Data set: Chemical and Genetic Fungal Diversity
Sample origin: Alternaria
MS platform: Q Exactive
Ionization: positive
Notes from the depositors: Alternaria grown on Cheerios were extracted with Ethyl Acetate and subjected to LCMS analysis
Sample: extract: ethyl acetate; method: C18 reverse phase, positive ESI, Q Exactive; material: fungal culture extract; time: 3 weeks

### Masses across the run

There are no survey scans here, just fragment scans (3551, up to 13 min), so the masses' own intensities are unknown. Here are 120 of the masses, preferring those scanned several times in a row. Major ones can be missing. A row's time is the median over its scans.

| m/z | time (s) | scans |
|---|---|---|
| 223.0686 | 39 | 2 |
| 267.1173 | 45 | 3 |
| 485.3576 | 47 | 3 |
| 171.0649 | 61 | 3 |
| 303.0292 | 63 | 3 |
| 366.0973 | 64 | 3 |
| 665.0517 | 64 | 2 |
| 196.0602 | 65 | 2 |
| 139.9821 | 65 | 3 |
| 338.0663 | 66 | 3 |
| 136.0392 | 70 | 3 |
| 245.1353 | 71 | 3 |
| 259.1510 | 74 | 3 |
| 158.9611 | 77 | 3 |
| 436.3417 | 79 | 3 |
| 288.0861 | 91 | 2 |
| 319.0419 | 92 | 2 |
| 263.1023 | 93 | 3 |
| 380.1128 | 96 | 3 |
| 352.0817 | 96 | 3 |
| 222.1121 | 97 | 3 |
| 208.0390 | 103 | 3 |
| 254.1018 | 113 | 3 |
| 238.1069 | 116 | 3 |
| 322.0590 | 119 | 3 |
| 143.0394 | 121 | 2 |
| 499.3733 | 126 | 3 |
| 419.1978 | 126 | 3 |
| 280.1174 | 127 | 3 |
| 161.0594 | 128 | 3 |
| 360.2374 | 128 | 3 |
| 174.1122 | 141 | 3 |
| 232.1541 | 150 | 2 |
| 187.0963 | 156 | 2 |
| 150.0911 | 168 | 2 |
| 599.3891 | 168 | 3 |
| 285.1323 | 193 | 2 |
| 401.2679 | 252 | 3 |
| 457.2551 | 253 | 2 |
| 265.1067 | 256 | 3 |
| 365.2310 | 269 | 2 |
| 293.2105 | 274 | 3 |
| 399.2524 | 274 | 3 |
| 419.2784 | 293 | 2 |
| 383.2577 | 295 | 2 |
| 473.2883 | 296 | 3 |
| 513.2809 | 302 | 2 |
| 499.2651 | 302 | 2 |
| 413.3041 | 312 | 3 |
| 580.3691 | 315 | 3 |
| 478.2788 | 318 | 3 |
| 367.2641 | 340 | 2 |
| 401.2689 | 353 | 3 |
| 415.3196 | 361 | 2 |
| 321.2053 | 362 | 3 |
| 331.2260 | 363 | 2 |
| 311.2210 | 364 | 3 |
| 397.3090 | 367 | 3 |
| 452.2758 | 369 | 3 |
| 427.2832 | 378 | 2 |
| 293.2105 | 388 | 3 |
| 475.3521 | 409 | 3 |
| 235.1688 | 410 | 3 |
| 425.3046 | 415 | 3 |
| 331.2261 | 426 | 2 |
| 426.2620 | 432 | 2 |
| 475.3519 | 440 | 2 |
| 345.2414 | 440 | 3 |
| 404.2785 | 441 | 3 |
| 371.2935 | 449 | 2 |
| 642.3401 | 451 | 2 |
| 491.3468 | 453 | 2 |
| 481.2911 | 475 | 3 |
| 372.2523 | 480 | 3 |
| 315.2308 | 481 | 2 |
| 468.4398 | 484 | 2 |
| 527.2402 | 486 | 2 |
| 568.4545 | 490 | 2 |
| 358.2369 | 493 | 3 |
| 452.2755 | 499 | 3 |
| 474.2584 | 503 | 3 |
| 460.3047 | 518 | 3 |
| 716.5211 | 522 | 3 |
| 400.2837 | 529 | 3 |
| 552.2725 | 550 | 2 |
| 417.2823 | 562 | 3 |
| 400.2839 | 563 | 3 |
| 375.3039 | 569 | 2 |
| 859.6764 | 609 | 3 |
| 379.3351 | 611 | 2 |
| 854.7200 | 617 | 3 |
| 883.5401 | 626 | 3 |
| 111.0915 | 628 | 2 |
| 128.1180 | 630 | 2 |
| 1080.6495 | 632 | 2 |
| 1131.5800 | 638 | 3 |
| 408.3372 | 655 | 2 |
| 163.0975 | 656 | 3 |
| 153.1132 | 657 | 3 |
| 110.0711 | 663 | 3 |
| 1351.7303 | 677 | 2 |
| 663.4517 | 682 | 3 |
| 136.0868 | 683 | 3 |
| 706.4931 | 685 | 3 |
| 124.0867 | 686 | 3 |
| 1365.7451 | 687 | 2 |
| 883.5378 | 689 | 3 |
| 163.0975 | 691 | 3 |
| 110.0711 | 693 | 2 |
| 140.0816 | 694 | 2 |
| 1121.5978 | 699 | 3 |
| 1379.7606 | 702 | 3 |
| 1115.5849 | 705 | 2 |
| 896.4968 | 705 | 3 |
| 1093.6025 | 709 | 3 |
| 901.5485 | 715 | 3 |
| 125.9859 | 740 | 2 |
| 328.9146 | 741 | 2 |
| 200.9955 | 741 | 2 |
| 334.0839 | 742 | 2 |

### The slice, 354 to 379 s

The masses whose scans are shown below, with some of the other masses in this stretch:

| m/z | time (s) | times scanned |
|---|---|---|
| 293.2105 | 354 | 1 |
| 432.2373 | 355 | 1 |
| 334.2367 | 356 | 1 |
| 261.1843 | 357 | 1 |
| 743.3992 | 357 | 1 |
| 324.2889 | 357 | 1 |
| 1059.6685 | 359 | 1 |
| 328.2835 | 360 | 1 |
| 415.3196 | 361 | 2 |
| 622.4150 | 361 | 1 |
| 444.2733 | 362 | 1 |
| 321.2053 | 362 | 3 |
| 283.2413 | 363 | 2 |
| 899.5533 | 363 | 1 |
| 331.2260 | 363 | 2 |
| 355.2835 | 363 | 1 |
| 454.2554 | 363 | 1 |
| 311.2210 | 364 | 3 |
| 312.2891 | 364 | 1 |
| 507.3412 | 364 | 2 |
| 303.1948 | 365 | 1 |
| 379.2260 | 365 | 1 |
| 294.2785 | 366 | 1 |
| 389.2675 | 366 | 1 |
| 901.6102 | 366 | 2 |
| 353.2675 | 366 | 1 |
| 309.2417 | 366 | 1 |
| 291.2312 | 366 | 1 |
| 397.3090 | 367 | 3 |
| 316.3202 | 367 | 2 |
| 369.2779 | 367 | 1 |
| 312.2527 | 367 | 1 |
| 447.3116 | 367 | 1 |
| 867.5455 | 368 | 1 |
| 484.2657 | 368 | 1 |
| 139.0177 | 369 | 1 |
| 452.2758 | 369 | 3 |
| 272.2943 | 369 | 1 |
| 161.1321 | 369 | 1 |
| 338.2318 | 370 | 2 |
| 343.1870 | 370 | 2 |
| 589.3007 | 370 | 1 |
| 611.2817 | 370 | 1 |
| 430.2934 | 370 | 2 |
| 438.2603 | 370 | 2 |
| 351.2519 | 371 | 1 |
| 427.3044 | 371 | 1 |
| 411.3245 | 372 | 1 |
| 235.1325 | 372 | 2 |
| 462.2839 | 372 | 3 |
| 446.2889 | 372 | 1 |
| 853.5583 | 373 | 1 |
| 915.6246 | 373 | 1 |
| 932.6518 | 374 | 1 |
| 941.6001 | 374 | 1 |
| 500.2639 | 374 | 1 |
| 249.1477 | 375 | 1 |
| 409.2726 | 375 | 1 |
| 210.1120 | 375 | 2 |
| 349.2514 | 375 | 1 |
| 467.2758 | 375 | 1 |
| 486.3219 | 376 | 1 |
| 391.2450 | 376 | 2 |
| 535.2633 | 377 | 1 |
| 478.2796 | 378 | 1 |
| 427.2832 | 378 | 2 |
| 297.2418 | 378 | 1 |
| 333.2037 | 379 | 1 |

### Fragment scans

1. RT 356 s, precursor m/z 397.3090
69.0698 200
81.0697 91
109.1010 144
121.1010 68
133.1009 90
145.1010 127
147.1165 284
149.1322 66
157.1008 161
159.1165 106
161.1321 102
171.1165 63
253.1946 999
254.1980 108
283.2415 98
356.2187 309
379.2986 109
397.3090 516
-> Composition C27H41O2+; not identified further. (p = 1.00).
Structure candidates, most likely first: diosgenin, CC1CCC2(OC1)OC1CC3C4CC=C5CC(O)CCC5(C)C4CCC3(C)C1C2C as [M+H-H2O]+: 8%; CC1CCC2(OC1)OC1CC3C4CC=C5CC=CCC5(C)C4CCC3(C)C1C2C as [M+H]+ (in silico): 3%; Pseudodiosgenin, CC1=C(CCC(C)CO)OC2CC3C4CC=C5CC(O)CCC5(C)C4CCC3(C)C12 as [M+H-H2O]+: 3%; other: 86%
Annotated peaks: 397.3090: precursor; 379.2986: C27H39O+ (loss of H2O); 283.2415: C21H31+; 253.1946: C19H25+; 171.1165: C13H15+; 161.1321: C12H17+; 159.1165: C12H15+; 157.1008: C12H13+; 149.1322: C11H17+; 147.1165: C11H15+; 145.1010: C11H13+; 133.1009: C10H13+; 121.1010: C9H13+; 109.1010: C8H13+; 81.0697: C6H9+; 69.0698: C5H9+

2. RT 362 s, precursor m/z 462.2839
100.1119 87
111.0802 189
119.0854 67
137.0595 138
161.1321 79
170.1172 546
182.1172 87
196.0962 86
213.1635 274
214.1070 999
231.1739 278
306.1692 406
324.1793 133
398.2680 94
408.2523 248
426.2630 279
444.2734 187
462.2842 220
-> Composition C26H40NO6+; not identified further. (p = 1.00).
Annotated peaks: 462.2842: precursor; 444.2734: C26H38NO5+ (loss of H2O); 426.2630: C26H36NO4+ (loss of 2 H2O); 408.2523: C26H34NO3+ (loss of 3 H2O); 398.2680: C25H36NO3+ (loss of CH2O2 + H2O); 324.1793: C17H26NO5+; 306.1692: C17H24NO4+; 231.1739: C16H23O+; 214.1070: C10H16NO4+; 213.1635: C16H21+; 196.0962: C10H14NO3+; 182.1172: C10H16NO2+; 170.1172: C9H16NO2+; 161.1321: C12H17+; 137.0595: C8H9O2+; 119.0854: C9H11+; 111.0802: C7H11O+; 100.1119: C6H14N+

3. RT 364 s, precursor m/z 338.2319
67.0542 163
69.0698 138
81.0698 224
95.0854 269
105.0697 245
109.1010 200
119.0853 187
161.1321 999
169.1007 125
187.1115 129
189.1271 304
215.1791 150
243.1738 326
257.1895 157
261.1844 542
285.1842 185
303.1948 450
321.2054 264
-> C19H32NO4+; most likely C19H28O4 as [M+NH4]+. No structure assigned. (p = 0.99).
Annotated peaks: 321.2054: C19H29O4+ (loss of NH3); 303.1948: C19H27O3+ (loss of H2O + NH3); 285.1842: C19H25O2+ (loss of 2 H2O + NH3); 261.1844: C17H25O2+ (loss of C2H7NO2); 257.1895: C18H25O+; 243.1738: C17H23O+; 215.1791: C16H23+; 189.1271: C13H17O+; 169.1007: C13H13+; 161.1321: C12H17+; 119.0853: C9H11+; 109.1010: C8H13+; 105.0697: C8H9+; 95.0854: C7H11+; 81.0698: C6H9+; 69.0698: C5H9+; 67.0542: C5H7+

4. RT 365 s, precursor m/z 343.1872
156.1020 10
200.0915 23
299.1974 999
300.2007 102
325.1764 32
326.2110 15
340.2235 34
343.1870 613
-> Comes out with scan 3, and together they fit one molecule, C19H28O4, as [M+NH4]+ there and [M+Na]+ here. The ion is then C19H28NaO4+.
Annotated peaks: 343.1870: precursor; 299.1974: C18H28NaO2+ (loss of CO2)

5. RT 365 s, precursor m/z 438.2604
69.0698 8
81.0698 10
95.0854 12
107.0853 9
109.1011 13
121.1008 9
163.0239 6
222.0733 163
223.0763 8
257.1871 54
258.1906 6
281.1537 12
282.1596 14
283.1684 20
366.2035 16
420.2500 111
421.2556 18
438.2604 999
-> C25H37NNaO4+; most likely C25H37NO4 as [M+Na]+. No structure assigned. (p = 0.97).
Structure candidates for C25H37NO4 [M+Na]+, most likely first: CC=C(C)C1C=CC2CC(C)CC(C)C2C1C(O)=C1C(=O)NC(CC(C)(C)O)C1=O: 34%; CC1CC(C)C2C(C=CC(C3(C)OC3C)C2C(=O)C2=C(O)C(C(C)C)N(C)C2=O)C1: 12%; other: 54%
Annotated peaks: 438.2604: precursor; 420.2500: C25H35NNaO3+ (loss of H2O); 366.2035: C21H29NNaO3+ (loss of C4H8O); 283.1684: C19H23O2+; 281.1537: C19H21O2+; 257.1871: C16H26NaO+; 222.0733: C9H13NNaO4+; 121.1008: C9H13+; 109.1011: C8H13+; 107.0853: C8H11+; 95.0854: C7H11+; 81.0698: C6H9+; 69.0698: C5H9+

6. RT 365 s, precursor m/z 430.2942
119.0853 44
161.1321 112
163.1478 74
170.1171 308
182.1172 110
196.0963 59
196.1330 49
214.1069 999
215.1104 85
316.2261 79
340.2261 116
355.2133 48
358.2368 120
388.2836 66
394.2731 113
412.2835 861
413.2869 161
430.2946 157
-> C26H39NO4, [M+H]+, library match (level 2). SMILES CCC(C)c1c(O)c(C(=O)C2C3C(C)CC(C)CC3C=CC2C2(C)OC2C)c(O)n1C.
Annotated peaks: 430.2946: precursor; 412.2835: C26H38NO3+ (loss of H2O); 394.2731: C26H36NO2+ (loss of 2 H2O); 388.2836: C24H38NO3+ (loss of C2H2O); 358.2368: C22H32NO3+ from *C1C=CC2CC(C)CC(C)C2C1C(=O)c1c(O)c(C(C)CC)n(C)c1O; 340.2261: C22H30NO2+ (loss of C4H10O2); 316.2261: C20H30NO2+; 214.1069: C10H16NO4+; 196.1330: C11H18NO2+; 196.0963: C10H14NO3+ from *C(=O)c1c(O)c(C(C)CC)n(C)c1O; 182.1172: C10H16NO2+; 170.1171: C9H16NO2+ from *c1c(O)c(C(C)CC)n(C)c1O; 163.1478: C12H19+; 161.1321: C12H17+; 119.0853: C9H11+

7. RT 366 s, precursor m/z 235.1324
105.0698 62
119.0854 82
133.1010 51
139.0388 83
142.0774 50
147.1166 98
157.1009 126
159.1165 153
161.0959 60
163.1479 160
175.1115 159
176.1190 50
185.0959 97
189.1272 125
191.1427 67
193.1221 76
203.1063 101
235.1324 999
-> Composition C14H19O3+; not identified further. (p = 0.99).
Annotated peaks: 235.1324: precursor; 203.1063: C13H15O2+ (loss of CH4O); 193.1221: C12H17O2+ (loss of C2H2O); 191.1427: C13H19O+ (loss of CO2); 189.1272: C13H17O+ (loss of CH2O2); 185.0959: C13H13O+; 176.1190: C12H16O+•; 175.1115: C12H15O+ (loss of C2H4O2); 163.1479: C12H19+ (loss of C2O3); 161.0959: C11H13O+ (loss of C3H6O2); 159.1165: C12H15+ (loss of C2H4O3); 157.1009: C12H13+ (loss of C2H6O3); 147.1166: C11H15+ (loss of C3H4O3); 142.0774: C11H10+•; 139.0388: C7H7O3+ (loss of C7H12); 133.1010: C10H13+; 119.0854: C9H11+; 105.0698: C8H9+

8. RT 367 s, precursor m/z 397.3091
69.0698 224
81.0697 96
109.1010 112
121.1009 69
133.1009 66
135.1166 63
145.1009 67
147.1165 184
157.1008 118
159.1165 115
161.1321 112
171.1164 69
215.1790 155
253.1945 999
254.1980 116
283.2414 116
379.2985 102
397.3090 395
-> Composition C27H41O2+; not identified further. (p = 1.00).
Annotated peaks: 397.3090: precursor; 379.2985: C27H39O+ (loss of H2O); 283.2414: C21H31+; 253.1945: C19H25+; 215.1790: C16H23+; 171.1164: C13H15+; 161.1321: C12H17+; 159.1165: C12H15+; 157.1008: C12H13+; 147.1165: C11H15+; 145.1009: C11H13+; 135.1166: C10H15+; 133.1009: C10H13+; 121.1009: C9H13+; 109.1010: C8H13+; 81.0697: C6H9+; 69.0698: C5H9+

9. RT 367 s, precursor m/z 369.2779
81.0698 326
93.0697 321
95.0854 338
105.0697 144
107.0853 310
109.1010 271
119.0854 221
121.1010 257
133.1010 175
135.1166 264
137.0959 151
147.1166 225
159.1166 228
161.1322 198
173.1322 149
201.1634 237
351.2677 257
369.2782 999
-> Composition C25H37O2+; not identified further. (p = 1.00).
Annotated peaks: 369.2782: precursor; 351.2677: C25H35O+ (loss of H2O); 201.1634: C15H21+; 173.1322: C13H17+; 161.1322: C12H17+; 159.1166: C12H15+; 147.1166: C11H15+; 137.0959: C9H13O+; 135.1166: C10H15+; 133.1010: C10H13+; 121.1010: C9H13+; 119.0854: C9H11+; 109.1010: C8H13+; 107.0853: C8H11+; 105.0697: C8H9+; 95.0854: C7H11+; 93.0697: C7H9+; 81.0698: C6H9+

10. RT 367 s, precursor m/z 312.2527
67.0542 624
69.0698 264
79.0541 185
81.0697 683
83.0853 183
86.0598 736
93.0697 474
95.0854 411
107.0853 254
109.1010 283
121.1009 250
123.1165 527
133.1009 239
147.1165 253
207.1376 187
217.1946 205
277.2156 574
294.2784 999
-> Composition C18H34NO3+; not identified further. (p = 0.98).
Annotated peaks: 277.2156: C18H29O2+ (loss of H2O + NH3); 217.1946: C16H25+; 147.1165: C11H15+; 133.1009: C10H13+; 123.1165: C9H15+; 121.1009: C9H13+; 109.1010: C8H13+; 107.0853: C8H11+; 95.0854: C7H11+; 93.0697: C7H9+; 83.0853: C6H11+; 81.0697: C6H9+; 79.0541: C6H7+; 69.0698: C5H9+; 67.0542: C5H7+

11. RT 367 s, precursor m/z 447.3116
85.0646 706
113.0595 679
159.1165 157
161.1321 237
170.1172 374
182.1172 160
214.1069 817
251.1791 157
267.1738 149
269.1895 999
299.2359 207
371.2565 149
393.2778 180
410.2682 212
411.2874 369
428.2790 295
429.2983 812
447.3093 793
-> Best ion formula, uncertain: C27H43O5+. (p = 0.77).
Annotated peaks: 447.3093: precursor; 429.2983: C27H41O4+ (loss of H2O); 411.2874: C27H39O3+ (loss of 2 H2O); 393.2778: C27H37O2+ (loss of 3 H2O); 371.2565: C24H35O3+ (loss of C3H8O2); 299.2359: C21H31O+; 269.1895: C19H25O+; 161.1321: C12H17+; 159.1165: C12H15+; 113.0595: C6H9O2+; 85.0646: C5H9O+

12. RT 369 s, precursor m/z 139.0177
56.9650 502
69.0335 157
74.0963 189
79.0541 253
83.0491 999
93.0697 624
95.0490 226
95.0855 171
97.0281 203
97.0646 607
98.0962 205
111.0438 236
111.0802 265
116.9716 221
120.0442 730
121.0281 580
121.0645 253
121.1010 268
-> Reads as calcium adduct ion (CaC4H7N2O+). This scan alone may not settle the call. (p = 0.77)

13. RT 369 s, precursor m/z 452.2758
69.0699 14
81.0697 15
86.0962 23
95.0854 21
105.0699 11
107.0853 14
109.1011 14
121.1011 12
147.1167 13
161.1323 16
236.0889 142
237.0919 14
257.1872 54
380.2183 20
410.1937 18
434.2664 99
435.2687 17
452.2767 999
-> Likely Antibiotic PF 1052, CCC(C)C1C(=O)C(=C(O)C2C3C(C)CC(C)CC3C=CC2C2(C)OC2C)C(=O)N1C or a close isomer (C26H39NO4, [M+Na]+). (p = 0.79).
Structure candidates for C26H39NO4 [M+Na]+, most likely first: Antibiotic PF 1052, CCC(C)C1C(=O)C(=C(O)C2C3C(C)CC(C)CC3C=CC2C2(C)OC2C)C(=O)N1C: 41%; C=C(C(C)O)C1C=CC2CC(C)CC(C)C2C1C(O)=C1C(=O)C(C(C)CC)N(C)C1=O: 4%; Myceliothermophin F, CC=C(C)C1C(C)=CC2(C)CC(C)(O)CCC2C1C(=O)C1=CC(O)(CC(C)C)NC1=O: 3%; other: 52%
Annotated peaks: 452.2767: precursor; 434.2664: C26H37NNaO3+ (loss of H2O); 380.2183: C22H31NNaO3+ (loss of C4H8O); 257.1872: C16H26NaO+; 236.0889: C10H15NNaO4+; 161.1323: C12H17+; 147.1167: C11H15+; 121.1011: C9H13+; 109.1011: C8H13+; 107.0853: C8H11+; 105.0699: C8H9+; 95.0854: C7H11+; 86.0962: C5H12N+; 81.0697: C6H9+; 69.0699: C5H9+

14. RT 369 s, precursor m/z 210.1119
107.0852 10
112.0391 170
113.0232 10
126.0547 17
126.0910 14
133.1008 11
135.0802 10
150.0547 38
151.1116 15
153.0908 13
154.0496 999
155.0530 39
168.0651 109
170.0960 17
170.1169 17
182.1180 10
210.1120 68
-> C11H16NO3+; most likely C11H15NO3 as [M+H]+. No structure assigned. (p = 0.88).
Annotated peaks: 210.1120: precursor; 168.0651: C8H10NO3+ (loss of C3H6); 154.0496: C7H8NO3+ (loss of C4H8); 112.0391: C5H6NO2+ (loss of C6H10O)

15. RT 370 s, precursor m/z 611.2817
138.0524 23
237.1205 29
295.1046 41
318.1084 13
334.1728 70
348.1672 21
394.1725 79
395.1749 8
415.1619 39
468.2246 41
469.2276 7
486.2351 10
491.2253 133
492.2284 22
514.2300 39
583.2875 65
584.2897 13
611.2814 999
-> Best ion formula, uncertain: C33H40N4NaO6+. (p = 0.58).
Structure candidates for C33H40N4O6 [M+Na]+, most likely first: CC(C)C1NC(=O)C2CCCN2C(=O)C(Cc2ccccc2)NC(=O)C(Cc2ccccc2)OC(=O)C2CCCN2C1=O (in silico): 13%; other: 87%
Annotated peaks: 611.2814: precursor; 583.2875: C32H40N4NaO5+ (loss of CO); 514.2300: C28H33N3NaO5+ (loss of C5H7NO); 491.2253: C25H32N4NaO5+; 486.2351: C27H33N3NaO4+; 468.2246: C27H31N3NaO3+; 394.1725: C20H25N3NaO4+; 348.1672: C19H23N3NaO2+; 334.1728: C15H25N3NaO4+; 295.1046: C15H16N2NaO3+; 237.1205: C10H18N2NaO3+; 138.0524: C5H9NNaO2+

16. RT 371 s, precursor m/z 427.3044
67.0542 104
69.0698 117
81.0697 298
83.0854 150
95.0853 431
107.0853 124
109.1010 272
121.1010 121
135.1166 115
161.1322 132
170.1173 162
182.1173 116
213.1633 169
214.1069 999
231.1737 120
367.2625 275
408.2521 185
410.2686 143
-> C24H43O6+; most likely C24H42O6 as [M+H]+. No structure assigned. (p = 0.80).
Annotated peaks: 231.1737: C16H23O+; 213.1633: C16H21+; 161.1322: C12H17+; 135.1166: C10H15+; 121.1010: C9H13+; 109.1010: C8H13+; 107.0853: C8H11+; 95.0853: C7H11+; 83.0854: C6H11+; 81.0697: C6H9+; 69.0698: C5H9+; 67.0542: C5H7+

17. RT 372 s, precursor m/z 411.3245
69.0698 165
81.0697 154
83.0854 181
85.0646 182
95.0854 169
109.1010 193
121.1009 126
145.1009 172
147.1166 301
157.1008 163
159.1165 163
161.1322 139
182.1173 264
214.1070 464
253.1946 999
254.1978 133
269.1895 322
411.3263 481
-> Best ion formula, uncertain: C28H43O2+. (p = 0.63).
Annotated peaks: 411.3263: precursor; 269.1895: C19H25O+; 253.1946: C19H25+; 161.1322: C12H17+; 159.1165: C12H15+; 157.1008: C12H13+; 147.1166: C11H15+; 145.1009: C11H13+; 121.1009: C9H13+; 109.1010: C8H13+; 95.0854: C7H11+; 85.0646: C5H9O+; 83.0854: C6H11+; 81.0697: C6H9+; 69.0698: C5H9+

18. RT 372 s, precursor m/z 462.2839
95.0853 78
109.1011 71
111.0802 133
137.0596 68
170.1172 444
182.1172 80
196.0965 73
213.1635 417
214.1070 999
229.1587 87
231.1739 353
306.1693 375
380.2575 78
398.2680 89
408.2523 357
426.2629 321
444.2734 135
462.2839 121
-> Composition C26H40NO6+; not identified further. (p = 1.00).
Annotated peaks: 462.2839: precursor; 444.2734: C26H38NO5+ (loss of H2O); 426.2629: C26H36NO4+ (loss of 2 H2O); 408.2523: C26H34NO3+ (loss of 3 H2O); 398.2680: C25H36NO3+ (loss of CH2O2 + H2O); 380.2575: C25H34NO2+; 306.1693: C17H24NO4+; 231.1739: C16H23O+; 229.1587: C16H21O+; 214.1070: C10H16NO4+; 213.1635: C16H21+; 196.0965: C10H14NO3+; 182.1172: C10H16NO2+; 170.1172: C9H16NO2+; 137.0596: C8H9O2+; 111.0802: C7H11O+; 109.1011: C8H13+; 95.0853: C7H11+

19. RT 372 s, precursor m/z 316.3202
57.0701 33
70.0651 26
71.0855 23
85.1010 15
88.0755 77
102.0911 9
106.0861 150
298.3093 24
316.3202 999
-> Composition C19H42NO2+; not identified further. (p = 1.00).
Annotated peaks: 316.3202: precursor; 298.3093: C19H40NO+ (loss of H2O); 85.1010: C6H13+; 71.0855: C5H11+; 57.0701: C4H9+

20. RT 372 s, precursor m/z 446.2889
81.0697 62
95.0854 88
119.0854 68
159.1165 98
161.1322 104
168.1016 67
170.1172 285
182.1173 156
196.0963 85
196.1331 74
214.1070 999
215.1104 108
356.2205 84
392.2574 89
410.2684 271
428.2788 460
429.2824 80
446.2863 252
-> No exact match. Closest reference: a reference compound, CCC(C)c1c(O)c(C(=O)C2C3C(C)CC(C)CC3C=CC2C2(C)OC2C)c(O)n1C ([M+H]+ 430.2952), shifted by +15.9949 (+O). Likely C26H39NO5, observed as [M+H]+. Suggests an extra oxygen (hydroxylated or oxidized form). Treat the relationship as a lead only.
Annotated peaks: 446.2863: precursor; 428.2788: C26H38NO4+ (loss of H2O); 410.2684: C26H36NO3+ (loss of 2 H2O); 356.2205: C22H30NO3+ (loss of C4H10O2); 214.1070: C10H16NO4+; 196.1331: C11H18NO2+; 196.0963: C10H14NO3+; 182.1173: C10H16NO2+; 170.1172: C9H16NO2+; 168.1016: C9H14NO2+; 161.1322: C12H17+; 159.1165: C12H15+; 119.0854: C9H11+; 95.0854: C7H11+; 81.0697: C6H9+

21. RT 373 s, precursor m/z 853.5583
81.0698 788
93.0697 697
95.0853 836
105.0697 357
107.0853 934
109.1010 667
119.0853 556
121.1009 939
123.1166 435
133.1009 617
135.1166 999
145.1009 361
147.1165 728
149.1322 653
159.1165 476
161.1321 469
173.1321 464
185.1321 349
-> Best ion formula, uncertain: C54H77O8+. This ion alone may not settle the call. (p = 0.87).
Annotated peaks: 185.1321: C14H17+; 173.1321: C13H17+; 161.1321: C12H17+; 159.1165: C12H15+; 149.1322: C11H17+; 147.1165: C11H15+; 145.1009: C11H13+; 135.1166: C10H15+; 133.1009: C10H13+; 123.1166: C9H15+; 121.1009: C9H13+; 119.0853: C9H11+; 109.1010: C8H13+; 107.0853: C8H11+; 105.0697: C8H9+; 95.0853: C7H11+; 93.0697: C7H9+; 81.0698: C6H9+

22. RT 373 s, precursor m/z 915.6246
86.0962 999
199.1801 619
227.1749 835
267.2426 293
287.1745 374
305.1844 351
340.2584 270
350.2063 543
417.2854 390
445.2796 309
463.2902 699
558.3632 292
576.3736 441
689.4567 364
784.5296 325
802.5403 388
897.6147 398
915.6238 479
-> Best ion formula, uncertain: C48H83N8O9+. This scan alone may not settle the call. (p = 0.74).
Annotated peaks: 915.6238: precursor; 897.6147: C48H81N8O8+ (loss of H2O); 802.5403: C42H72N7O8+; 784.5296: C42H70N7O7+; 576.3736: C30H50N5O6+; 350.2063: C18H28N3O4+; 340.2584: C18H34N3O3+; 287.1745: C17H23N2O2+; 267.2426: C16H31N2O+; 227.1749: C12H23N2O2+; 199.1801: C11H23N2O+; 86.0962: C5H12N+

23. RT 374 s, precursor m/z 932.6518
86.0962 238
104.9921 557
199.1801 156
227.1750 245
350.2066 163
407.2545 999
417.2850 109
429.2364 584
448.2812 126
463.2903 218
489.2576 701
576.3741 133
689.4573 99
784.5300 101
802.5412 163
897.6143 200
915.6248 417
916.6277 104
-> Best ion formula, uncertain: C48H86N9O9+. This scan alone may not settle the call. (p = 0.77).
Annotated peaks: 915.6248: C48H83N8O9+ (loss of NH3); 897.6143: C48H81N8O8+ (loss of H2O + NH3); 802.5412: C42H72N7O8+; 689.4573: C36H61N6O7+; 576.3741: C30H50N5O6+; 350.2066: C18H28N3O4+; 227.1750: C12H23N2O2+; 199.1801: C11H23N2O+; 86.0962: C5H12N+

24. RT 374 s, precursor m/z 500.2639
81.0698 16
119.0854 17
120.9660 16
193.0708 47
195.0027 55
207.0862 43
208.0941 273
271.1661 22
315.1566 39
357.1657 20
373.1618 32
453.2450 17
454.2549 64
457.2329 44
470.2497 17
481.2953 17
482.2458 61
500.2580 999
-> By mass alone: 119.0854 C9H11+, 81.0698 C6H9+.

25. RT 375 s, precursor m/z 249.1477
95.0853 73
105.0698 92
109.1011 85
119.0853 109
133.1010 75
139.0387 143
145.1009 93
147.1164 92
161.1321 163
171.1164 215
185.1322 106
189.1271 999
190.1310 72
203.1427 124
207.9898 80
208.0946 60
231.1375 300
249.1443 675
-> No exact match. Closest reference: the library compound, CC1C(=O)OC2C1CCC1(C)C(=O)C(=O)C(O)C(C)C21 ([M+H]+ 281.1384), shifted by -31.9898 (-O2). That gives C15H20O3 ([M+H]+). The scaffold is a hypothesis.
Annotated peaks: 231.1375: C15H19O2+ (loss of H2O); 203.1427: C14H19O+ (loss of CH2O2); 189.1271: C13H17O+ (loss of C2H4O2); 185.1322: C14H17+ (loss of CH2O2 + H2O); 171.1164: C13H15+ (loss of C2H6O3); 161.1321: C12H17+ (loss of C3H4O3); 147.1164: C11H15+; 145.1009: C11H13+; 133.1010: C10H13+; 119.0853: C9H11+; 105.0698: C8H9+

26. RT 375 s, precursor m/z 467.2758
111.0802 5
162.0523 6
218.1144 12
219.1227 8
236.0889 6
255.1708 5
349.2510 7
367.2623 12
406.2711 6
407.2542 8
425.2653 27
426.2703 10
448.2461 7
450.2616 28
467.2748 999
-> Composition C27H40NaO5+; not identified further. This scan alone may not settle the call. (p = 0.95).
Structure candidates for C27H40O5 [M+Na]+, most likely first: COC(=O)CCC(C)C1CCC2C3CCC4CC(OC(C)=O)CCC4(C)C3=CC(=O)C12C: 10%; other: 90%
Annotated peaks: 467.2748: precursor; 425.2653: C25H38NaO4+ (loss of C2H2O); 407.2542: C25H36NaO3+ (loss of C2H4O2); 406.2711: C24H38O5+•; 367.2623: C25H35O2+; 349.2510: C25H33O+; 255.1708: C16H24NaO+; 219.1227: C10H19O5+; 111.0802: C7H11O+

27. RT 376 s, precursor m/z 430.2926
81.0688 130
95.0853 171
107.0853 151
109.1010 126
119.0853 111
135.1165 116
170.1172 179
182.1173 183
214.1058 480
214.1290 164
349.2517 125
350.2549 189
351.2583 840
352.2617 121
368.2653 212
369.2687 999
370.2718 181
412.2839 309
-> Best ion formula, uncertain: C26H40NO4+. This scan alone may not settle the call.

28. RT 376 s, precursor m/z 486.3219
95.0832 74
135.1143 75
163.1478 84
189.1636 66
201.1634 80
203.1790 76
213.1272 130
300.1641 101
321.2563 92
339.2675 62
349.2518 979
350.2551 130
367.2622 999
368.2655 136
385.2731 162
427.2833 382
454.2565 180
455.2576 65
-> Best ion formula, uncertain: C29H44NO5+. (p = 0.59).
Annotated peaks: 427.2833: C27H39O4+ (loss of C2H5NO); 385.2731: C25H37O3+; 367.2622: C25H35O2+; 349.2518: C25H33O+; 339.2675: C24H35O+; 321.2563: C24H33+; 213.1272: C15H17O+; 203.1790: C15H23+; 201.1634: C15H21+; 189.1636: C14H21+; 163.1478: C12H19+

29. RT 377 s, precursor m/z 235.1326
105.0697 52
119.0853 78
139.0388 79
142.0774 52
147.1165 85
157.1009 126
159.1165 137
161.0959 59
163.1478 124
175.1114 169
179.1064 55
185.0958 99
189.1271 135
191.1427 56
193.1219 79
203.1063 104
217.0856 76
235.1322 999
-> Composition C14H19O3+; not identified further. (p = 1.00).
Annotated peaks: 235.1322: precursor; 203.1063: C13H15O2+ (loss of CH4O); 193.1219: C12H17O2+ (loss of C2H2O); 191.1427: C13H19O+ (loss of CO2); 189.1271: C13H17O+ (loss of CH2O2); 185.0958: C13H13O+; 179.1064: C11H15O2+ (loss of C3H4O); 175.1114: C12H15O+ (loss of C2H4O2); 163.1478: C12H19+ (loss of C2O3); 161.0959: C11H13O+ (loss of C3H6O2); 159.1165: C12H15+ (loss of C2H4O3); 157.1009: C12H13+ (loss of C2H6O3); 147.1165: C11H15+ (loss of C3H4O3); 142.0774: C11H10+•; 139.0388: C7H7O3+ (loss of C7H12); 119.0853: C9H11+; 105.0697: C8H9+

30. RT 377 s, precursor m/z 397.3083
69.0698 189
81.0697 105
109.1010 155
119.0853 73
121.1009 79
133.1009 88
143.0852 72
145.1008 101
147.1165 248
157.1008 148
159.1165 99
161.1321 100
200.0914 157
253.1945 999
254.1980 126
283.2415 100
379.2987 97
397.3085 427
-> Composition C27H41O2+; not identified further. (p = 1.00).
Annotated peaks: 397.3085: precursor; 379.2987: C27H39O+ (loss of H2O); 283.2415: C21H31+; 253.1945: C19H25+; 161.1321: C12H17+; 159.1165: C12H15+; 157.1008: C12H13+; 147.1165: C11H15+; 145.1008: C11H13+; 143.0852: C11H11+; 133.1009: C10H13+; 121.1009: C9H13+; 119.0853: C9H11+; 109.1010: C8H13+; 81.0697: C6H9+; 69.0698: C5H9+

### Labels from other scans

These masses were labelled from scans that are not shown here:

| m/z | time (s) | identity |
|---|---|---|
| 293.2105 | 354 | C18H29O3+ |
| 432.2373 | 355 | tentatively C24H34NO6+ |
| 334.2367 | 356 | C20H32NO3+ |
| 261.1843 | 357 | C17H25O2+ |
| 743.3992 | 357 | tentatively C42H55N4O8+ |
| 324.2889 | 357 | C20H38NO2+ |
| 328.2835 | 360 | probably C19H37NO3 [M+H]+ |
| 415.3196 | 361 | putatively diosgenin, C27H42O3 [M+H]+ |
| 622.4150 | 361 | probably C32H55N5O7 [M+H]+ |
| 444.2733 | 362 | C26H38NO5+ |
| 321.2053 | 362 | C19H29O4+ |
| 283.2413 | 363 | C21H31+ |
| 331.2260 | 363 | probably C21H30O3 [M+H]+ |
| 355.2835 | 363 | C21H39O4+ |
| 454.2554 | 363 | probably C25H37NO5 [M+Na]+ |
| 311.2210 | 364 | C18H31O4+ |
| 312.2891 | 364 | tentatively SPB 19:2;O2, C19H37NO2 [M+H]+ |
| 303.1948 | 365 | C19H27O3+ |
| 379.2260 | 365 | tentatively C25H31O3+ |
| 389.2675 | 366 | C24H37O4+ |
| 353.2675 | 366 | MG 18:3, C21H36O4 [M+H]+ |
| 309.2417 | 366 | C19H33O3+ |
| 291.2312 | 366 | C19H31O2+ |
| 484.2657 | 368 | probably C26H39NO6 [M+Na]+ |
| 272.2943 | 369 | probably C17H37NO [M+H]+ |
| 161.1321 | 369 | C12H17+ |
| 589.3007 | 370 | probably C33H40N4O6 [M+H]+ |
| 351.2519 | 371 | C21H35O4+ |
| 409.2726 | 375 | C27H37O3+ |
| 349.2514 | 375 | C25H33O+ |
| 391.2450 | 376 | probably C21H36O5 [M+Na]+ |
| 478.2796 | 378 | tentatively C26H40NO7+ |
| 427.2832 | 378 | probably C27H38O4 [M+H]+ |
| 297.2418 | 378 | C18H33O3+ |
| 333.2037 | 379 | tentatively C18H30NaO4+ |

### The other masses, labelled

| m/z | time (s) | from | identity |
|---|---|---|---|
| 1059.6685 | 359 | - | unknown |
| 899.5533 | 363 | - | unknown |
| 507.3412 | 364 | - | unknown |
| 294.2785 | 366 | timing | probably [M+H-H2O]+ of the molecule that gives 312.2891 (tentatively SPB 19:2;O2) |
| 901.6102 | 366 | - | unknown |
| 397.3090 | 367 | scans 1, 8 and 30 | C27H41O2+ |
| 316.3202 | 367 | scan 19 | C19H42NO2+ |
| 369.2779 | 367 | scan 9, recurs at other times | C25H37O2+ (perhaps background, or a peak's tail) |
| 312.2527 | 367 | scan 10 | C18H34NO3+ |
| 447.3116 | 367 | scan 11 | tentatively C27H43O5+ |
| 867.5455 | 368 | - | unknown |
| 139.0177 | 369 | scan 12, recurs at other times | probably a calcium adduct ion (perhaps background, or a peak's tail) |
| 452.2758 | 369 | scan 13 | likely Antibiotic PF 1052 or an isomer, C26H39NO4 [M+Na]+ |
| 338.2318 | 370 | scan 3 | probably C19H28O4 [M+NH4]+ |
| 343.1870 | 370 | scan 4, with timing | probably [M+Na]+ of the molecule that gives 338.2318 (C19H28O4) |
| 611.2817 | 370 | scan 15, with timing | probably [M+Na]+ of the molecule that gives 589.3007 (C33H40N4O6) |
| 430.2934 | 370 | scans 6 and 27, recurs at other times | putatively CCC(C)c1c(O)c(C(=O)C2C3C(C)CC(C)CC3C=CC2C2(C)OC2C)c(O)n1C, C26H39NO4 [M+H]+ (perhaps background, or a peak's tail) |
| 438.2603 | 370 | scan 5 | probably C25H37NO4 [M+Na]+ |
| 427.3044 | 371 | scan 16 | probably C24H42O6 [M+H]+ |
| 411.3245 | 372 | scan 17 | tentatively C28H43O2+ |
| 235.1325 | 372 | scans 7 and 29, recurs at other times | C14H19O3+ (perhaps background, or a peak's tail) |
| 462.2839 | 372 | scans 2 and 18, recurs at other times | C26H40NO6+ (perhaps background, or a peak's tail) |
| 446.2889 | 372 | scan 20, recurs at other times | probably C26H39NO5 [M+H]+ (perhaps background, or a peak's tail) |
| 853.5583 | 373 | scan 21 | tentatively C54H77O8+ |
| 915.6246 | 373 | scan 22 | tentatively C48H83N8O9+ |
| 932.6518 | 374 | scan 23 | tentatively C48H86N9O9+ |
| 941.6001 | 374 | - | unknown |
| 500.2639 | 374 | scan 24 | unknown |
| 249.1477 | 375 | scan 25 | probably C15H20O3 [M+H]+ |
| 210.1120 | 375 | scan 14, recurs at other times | probably C11H15NO3 [M+H]+ (perhaps background, or a peak's tail) |
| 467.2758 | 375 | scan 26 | probably C27H40NaO5+ |
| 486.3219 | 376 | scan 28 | tentatively C29H44NO5+ |
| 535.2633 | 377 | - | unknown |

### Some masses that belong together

- At 364 s, 2 masses probably come from one molecule, tentatively SPB 19:2;O2 (C19H37NO2): 312.2891 [M+H]+ and 294.2785 [M+H-H2O]+.
- At 370 s, 2 masses probably come from one molecule, C19H28O4: 338.2318 [M+NH4]+ and 343.1870 [M+Na]+.
- At 370 s, 2 masses probably come from one molecule, C33H40N4O6: 589.3007 [M+H]+ and 611.2817 [M+Na]+.